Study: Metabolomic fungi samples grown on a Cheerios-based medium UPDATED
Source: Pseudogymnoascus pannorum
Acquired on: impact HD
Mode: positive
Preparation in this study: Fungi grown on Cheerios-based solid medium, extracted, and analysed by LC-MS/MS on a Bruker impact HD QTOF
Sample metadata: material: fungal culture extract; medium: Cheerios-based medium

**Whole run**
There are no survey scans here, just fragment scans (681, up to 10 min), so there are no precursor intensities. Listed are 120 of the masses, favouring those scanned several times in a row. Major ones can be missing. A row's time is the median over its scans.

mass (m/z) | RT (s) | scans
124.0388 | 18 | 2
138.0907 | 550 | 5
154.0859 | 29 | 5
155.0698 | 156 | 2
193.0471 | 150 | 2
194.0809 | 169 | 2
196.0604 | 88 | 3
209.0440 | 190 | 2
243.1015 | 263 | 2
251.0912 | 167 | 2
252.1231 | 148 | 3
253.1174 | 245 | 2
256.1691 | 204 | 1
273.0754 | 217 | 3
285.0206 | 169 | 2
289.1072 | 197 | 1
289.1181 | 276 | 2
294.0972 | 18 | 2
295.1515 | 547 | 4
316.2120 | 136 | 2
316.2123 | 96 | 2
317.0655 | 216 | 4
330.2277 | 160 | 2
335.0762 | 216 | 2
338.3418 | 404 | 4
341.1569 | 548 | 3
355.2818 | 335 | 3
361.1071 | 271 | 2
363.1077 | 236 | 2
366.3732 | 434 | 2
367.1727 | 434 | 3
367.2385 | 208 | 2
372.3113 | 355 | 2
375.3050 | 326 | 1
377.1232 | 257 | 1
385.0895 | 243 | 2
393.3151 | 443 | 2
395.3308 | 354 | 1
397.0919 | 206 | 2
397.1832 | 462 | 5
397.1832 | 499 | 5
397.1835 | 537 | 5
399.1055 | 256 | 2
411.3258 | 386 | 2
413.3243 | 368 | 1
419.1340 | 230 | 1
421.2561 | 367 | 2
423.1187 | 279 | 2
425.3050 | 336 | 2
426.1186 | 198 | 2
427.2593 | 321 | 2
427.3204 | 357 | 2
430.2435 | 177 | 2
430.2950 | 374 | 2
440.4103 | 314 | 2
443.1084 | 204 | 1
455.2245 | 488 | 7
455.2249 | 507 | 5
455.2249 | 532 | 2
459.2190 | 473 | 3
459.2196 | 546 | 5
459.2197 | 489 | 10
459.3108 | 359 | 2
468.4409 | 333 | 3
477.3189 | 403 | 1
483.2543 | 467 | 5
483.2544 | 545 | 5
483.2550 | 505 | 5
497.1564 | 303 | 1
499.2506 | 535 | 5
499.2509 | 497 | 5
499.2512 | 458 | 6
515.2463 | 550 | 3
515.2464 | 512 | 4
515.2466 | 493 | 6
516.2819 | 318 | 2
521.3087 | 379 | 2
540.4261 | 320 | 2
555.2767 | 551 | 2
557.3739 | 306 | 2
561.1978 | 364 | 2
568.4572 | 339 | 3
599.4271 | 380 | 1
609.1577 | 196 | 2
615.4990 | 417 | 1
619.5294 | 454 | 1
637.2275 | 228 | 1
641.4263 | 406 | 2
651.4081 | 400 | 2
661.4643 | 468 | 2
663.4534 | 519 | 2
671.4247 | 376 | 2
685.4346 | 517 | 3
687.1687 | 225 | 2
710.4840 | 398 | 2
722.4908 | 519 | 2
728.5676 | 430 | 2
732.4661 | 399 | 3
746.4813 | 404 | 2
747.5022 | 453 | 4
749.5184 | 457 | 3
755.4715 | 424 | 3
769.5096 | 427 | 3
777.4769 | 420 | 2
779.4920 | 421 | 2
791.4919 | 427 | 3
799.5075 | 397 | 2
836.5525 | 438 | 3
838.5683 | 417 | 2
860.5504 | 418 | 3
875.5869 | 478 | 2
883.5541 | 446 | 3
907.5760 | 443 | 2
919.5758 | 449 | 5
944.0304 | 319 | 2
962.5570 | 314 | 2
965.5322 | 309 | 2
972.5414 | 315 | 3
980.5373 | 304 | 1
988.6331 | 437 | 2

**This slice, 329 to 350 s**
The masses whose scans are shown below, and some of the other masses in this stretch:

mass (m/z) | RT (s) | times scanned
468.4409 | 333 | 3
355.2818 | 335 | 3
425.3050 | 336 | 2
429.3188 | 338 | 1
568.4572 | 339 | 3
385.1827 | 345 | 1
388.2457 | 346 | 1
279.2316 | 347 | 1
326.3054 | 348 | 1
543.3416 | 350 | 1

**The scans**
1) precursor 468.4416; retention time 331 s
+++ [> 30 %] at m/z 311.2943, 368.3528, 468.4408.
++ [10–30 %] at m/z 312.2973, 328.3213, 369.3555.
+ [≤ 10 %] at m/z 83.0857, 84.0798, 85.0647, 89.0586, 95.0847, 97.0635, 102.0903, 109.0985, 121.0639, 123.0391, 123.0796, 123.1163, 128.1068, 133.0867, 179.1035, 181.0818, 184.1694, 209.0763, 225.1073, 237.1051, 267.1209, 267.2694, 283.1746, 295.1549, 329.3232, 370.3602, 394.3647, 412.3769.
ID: Tentatively CCCCCCCCCCCCCCCCCC(=O)OCCN1C(C)(C)CC(O)CC1(C)C or a related isomer (C29H57NO3, [M+H]+). (p = 0.62). Likely class: Fatty Acyls.
Peak formulas, by exact mass: 102.0903 C5H12NO+; 123.1163 C9H15+; 311.2943 C20H39O2+; 328.3213 C20H42NO2+; 368.3528 C23H46NO2+; 468.4408 C29H58NO3+ (precursor)

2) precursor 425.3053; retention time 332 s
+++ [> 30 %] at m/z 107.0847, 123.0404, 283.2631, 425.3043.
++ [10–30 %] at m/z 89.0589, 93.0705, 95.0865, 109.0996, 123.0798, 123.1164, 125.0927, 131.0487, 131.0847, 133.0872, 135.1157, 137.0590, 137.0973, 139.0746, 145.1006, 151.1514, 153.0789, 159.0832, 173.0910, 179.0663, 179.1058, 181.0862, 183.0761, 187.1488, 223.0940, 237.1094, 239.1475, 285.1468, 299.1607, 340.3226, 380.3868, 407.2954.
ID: Tentative composition C28H41O3+.

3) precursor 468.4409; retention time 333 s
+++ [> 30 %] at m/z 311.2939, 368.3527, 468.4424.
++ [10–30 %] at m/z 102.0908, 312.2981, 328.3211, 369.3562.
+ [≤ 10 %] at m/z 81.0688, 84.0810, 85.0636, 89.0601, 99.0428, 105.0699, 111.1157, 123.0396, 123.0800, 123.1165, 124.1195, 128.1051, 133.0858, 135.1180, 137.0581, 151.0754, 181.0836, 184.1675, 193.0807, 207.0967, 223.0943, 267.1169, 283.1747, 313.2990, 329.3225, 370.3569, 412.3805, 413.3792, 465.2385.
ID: Tentative formulas, best first: C29H58NO3+ 0.85. If right, neutral C29H57NO3, [M+H]+. Under C29H58NO3+: fragments: 368.3527 C23H46NO2+, 328.3211 C20H42NO2+, 311.2939 C20H39O2+, 123.1165 C9H15+, 102.0908 C5H12NO+. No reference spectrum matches.

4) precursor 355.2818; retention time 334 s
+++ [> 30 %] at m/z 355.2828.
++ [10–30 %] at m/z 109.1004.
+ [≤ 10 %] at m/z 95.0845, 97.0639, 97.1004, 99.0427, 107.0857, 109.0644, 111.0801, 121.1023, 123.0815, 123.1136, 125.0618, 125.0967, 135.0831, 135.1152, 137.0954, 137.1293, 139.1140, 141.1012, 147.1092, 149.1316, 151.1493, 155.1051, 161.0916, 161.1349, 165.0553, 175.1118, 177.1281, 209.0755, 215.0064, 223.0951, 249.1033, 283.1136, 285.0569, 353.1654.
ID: By mass alone: 149.1316 C11H17+, 111.0801 C7H11O+, 109.1004 C8H13+, 109.0644 C7H9O+, 107.0857 C8H11+, 97.1004 C7H13+, 95.0845 C7H11+. No formula scored well. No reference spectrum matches.

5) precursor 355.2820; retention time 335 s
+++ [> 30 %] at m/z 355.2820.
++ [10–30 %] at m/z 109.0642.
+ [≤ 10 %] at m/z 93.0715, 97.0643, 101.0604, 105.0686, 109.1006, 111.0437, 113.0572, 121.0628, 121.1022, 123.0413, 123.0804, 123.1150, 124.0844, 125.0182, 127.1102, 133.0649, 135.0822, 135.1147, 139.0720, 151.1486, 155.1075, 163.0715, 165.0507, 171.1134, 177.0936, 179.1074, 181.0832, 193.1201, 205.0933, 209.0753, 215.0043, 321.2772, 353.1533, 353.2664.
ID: Tentative composition C21H39O4+. This scan alone may not settle the call.

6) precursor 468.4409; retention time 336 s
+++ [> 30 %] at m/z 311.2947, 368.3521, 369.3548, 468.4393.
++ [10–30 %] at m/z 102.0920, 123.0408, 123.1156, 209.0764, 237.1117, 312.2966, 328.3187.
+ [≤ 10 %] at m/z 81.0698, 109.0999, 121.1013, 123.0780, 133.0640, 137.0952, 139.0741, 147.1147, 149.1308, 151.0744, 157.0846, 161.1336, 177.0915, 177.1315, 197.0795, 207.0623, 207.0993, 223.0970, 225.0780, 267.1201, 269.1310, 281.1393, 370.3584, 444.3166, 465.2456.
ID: Composition C29H58NO3+; not identified further. (p = 0.93).
Chance of each structure: CCCCCCCCCCCCCCCCCC(=O)OCCN1C(C)(C)CC(O)CC1(C)C as [M+H]+ 19%; CC(C)CCCC(C)C1CCC2C1CCC(C1(C)CCC(OC(C)(C)C)CC1O)C2CO as [M+NH4]+ 9%; CCCCCCCCCCCCCCCCCCOC(=O)CN1C(C)(C)CC(O)CC1(C)C as [M+H]+ 3%; other 69%
Peak formulas, by exact mass: 81.0698 C6H9+; 109.0999 C8H13+; 121.1013 C9H13+; 123.1156 C9H15+; 133.0640 C9H9O+; 137.0952 C9H13O+; 139.0741 C8H11O2+; 151.0744 C9H11O2+; 157.0846 C8H13O3+; 311.2947 C20H39O2+; 328.3187 C20H42NO2+; 368.3521 C23H46NO2+; 468.4393 C29H58NO3+ (precursor)

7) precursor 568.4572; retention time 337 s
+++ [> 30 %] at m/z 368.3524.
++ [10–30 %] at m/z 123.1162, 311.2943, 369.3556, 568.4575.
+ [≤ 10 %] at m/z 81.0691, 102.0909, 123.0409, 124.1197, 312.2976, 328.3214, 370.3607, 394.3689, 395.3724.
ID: Ion C33H62NO6+, likely [M+H]+ of C33H61NO6; structure open. (p = 0.85).
Chance of each structure for C33H61NO6 [M+H]+: CCCCCCCCCCCCCCCCCC(=O)OCCN1C(C)(C)CC(OC(=O)CCC(=O)O)CC1(C)C (in silico) 21%; other 79%
Peak formulas, by exact mass: 102.0909 C5H12NO+; 123.1162 C9H15+; 311.2943 C20H39O2+; 368.3524 C23H46NO2+; 568.4575 C33H62NO6+ (precursor)

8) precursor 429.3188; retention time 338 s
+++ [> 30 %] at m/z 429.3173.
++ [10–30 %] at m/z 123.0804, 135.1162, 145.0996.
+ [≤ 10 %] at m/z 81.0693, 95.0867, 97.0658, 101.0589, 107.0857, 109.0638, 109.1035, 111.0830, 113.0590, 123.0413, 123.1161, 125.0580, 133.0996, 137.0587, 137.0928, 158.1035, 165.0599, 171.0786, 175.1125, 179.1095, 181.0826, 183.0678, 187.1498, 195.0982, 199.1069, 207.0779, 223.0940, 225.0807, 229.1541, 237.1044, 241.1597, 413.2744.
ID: By mass alone: 135.1162 C10H15+, 123.1161 C9H15+, 107.0857 C8H11+, 81.0693 C6H9+. No formula scored well. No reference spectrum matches.

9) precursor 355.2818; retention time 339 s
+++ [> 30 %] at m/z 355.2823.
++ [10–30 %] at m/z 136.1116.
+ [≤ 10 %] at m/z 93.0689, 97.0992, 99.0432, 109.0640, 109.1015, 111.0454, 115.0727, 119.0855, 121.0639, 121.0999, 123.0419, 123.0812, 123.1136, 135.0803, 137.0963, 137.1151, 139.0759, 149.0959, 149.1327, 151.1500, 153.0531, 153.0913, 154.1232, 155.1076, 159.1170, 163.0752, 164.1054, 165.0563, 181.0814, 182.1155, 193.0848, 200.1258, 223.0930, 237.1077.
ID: By mass alone: 149.1327 C11H17+, 149.0959 C10H13O+, 137.0963 C9H13O+, 136.1116 C9H14N+, 135.0803 C9H11O+, 121.0999 C9H13+, 119.0855 C9H11+, 109.1015 C8H13+, 93.0689 C7H9+. No formula scored well. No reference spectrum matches.

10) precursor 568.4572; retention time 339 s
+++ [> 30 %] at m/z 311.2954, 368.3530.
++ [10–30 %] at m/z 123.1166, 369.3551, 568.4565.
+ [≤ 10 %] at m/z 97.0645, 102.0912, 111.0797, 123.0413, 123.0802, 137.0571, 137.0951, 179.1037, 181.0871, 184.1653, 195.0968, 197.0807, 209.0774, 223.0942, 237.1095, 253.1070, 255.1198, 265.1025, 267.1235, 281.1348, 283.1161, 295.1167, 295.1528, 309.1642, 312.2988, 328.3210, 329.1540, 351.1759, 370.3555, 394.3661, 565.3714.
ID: Tentative composition C33H62NO6+. This scan alone may not settle the call.

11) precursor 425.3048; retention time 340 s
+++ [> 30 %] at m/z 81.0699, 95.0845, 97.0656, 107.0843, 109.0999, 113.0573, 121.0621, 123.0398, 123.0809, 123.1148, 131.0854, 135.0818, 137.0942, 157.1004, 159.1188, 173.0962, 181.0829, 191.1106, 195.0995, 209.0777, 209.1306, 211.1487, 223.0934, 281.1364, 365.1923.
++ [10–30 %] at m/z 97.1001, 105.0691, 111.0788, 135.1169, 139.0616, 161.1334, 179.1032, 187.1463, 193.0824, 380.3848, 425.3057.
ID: Tentative composition C28H41O3+.

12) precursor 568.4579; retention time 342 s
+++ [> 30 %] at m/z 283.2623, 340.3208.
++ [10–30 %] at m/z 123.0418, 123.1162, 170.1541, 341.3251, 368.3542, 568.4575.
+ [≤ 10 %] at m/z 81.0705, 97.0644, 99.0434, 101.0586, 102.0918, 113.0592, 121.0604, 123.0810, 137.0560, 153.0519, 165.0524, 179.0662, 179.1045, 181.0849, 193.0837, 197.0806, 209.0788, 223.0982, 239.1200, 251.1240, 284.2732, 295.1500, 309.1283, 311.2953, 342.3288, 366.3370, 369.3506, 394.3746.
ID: Ion C33H62NO6+, likely [M+H]+ of C33H61NO6; structure open. This scan alone may not settle the call. (p = 0.77).
Chance of each structure for C33H61NO6 [M+H]+: CCCCCCCCCCCCCCCCCC(=O)OCCN1C(C)(C)CC(OC(=O)CCC(=O)O)CC1(C)C (in silico) 15%; other 85%
Peak formulas, by exact mass: 97.0644 C6H9O+; 102.0918 C5H12NO+; 123.1162 C9H15+; 170.1541 C10H20NO+; 283.2623 C18H35O2+; 340.3208 C21H42NO2+; 366.3370 C23H44NO2+; 568.4575 C33H62NO6+ (precursor)

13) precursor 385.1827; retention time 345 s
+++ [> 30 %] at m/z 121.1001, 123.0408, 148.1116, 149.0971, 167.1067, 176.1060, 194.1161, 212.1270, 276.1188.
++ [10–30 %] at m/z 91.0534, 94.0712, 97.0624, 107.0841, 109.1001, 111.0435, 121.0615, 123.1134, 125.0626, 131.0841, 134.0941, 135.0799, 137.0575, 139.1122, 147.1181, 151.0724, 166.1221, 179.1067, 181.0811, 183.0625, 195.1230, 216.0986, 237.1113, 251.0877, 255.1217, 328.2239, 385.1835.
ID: By mass alone: 167.1067 C10H15O2+, 166.1221 C10H16NO+, 148.1116 C10H14N+, 135.0799 C9H11O+, 121.1001 C9H13+, 109.1001 C8H13+, 91.0534 C7H7+. Commonly read as 91.0534 (benzyl or tropylium), though other structures fit. No formula scored well. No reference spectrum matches.

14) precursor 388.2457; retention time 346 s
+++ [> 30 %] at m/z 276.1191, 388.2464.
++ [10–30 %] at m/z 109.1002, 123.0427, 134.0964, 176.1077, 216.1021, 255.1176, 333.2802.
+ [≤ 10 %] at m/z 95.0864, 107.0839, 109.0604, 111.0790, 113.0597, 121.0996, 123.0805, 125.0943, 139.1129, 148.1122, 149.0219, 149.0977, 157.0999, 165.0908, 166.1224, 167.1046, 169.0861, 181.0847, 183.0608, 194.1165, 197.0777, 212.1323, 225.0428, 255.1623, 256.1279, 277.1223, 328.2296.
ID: Composition C21H35NNaO4+; not identified further. Another ion of the same compound would help confirm this.

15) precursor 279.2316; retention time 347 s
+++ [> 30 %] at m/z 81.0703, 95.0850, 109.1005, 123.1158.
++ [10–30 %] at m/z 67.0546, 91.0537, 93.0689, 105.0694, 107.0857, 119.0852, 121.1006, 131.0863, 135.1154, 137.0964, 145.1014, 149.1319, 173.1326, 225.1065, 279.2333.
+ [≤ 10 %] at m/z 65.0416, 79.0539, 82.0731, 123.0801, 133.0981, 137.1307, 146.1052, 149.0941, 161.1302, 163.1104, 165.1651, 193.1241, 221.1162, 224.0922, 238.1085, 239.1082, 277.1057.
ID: Tentative: FA 18:3 (C18H30O2, [M+H]+).
Peak formulas, by exact mass: 67.0546 C5H7+; 79.0539 C6H7+; 81.0703 C6H9+; 91.0537 C7H7+; 93.0689 C7H9+; 95.0850 C7H11+; 105.0694 C8H9+; 107.0857 C8H11+; 109.1005 C8H13+; 119.0852 C9H11+; 121.1006 C9H13+; 123.1158 C9H15+; 135.1154 C10H15+; 137.0964 C9H13O+; 145.1014 C11H13+; 149.1319 C11H17+; 163.1104 C11H15O+; 279.2333 C18H31O2+ (precursor)

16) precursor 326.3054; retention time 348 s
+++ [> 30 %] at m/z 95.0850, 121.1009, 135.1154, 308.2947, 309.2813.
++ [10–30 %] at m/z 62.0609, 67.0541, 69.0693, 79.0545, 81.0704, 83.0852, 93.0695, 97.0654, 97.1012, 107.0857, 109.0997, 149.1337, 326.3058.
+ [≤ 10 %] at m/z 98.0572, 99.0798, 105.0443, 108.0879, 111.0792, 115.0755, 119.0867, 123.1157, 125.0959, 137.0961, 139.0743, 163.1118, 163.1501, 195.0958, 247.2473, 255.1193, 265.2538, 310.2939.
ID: A weak lead: NAE 18:1, C20H39NO2, [M+H]+. (p = 0.51).
Peak formulas, by exact mass: 67.0541 C5H7+; 69.0693 C5H9+; 79.0545 C6H7+; 81.0704 C6H9+; 83.0852 C6H11+; 93.0695 C7H9+; 95.0850 C7H11+; 97.0654 C6H9O+; 97.1012 C7H13+; 99.0798 C6H11O+; 107.0857 C8H11+; 111.0792 C7H11O+; 115.0755 C6H11O2+; 121.1009 C9H13+; 123.1157 C9H15+; 125.0959 C8H13O+; 135.1154 C10H15+; 137.0961 C9H13O+; 139.0743 C8H11O2+; 163.1118 C11H15O+; 308.2947 C20H38NO+ loss of H2O; 326.3058 C20H40NO2+ (precursor)

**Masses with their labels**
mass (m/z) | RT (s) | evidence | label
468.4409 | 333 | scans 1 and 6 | tentatively CCCCCCCCCCCCCCCCCC(=O)OCCN1C(C)(C)CC(O)CC1(C)C or an isomer, C29H57NO3 [M+H]+, usually a lab contaminant
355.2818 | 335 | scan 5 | tentatively C21H39O4+
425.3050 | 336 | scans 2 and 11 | tentatively C28H41O3+
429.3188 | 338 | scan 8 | unassigned
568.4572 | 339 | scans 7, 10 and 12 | probably C33H61NO6 [M+H]+
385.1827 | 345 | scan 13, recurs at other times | unassigned (perhaps background, or a peak's tail)
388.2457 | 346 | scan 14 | probably C21H35NNaO4+
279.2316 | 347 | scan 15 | tentatively FA 18:3 or an isomer, C18H30O2 [M+H]+
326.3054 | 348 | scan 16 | tentatively NAE 18:1, C20H39NO2 [M+H]+
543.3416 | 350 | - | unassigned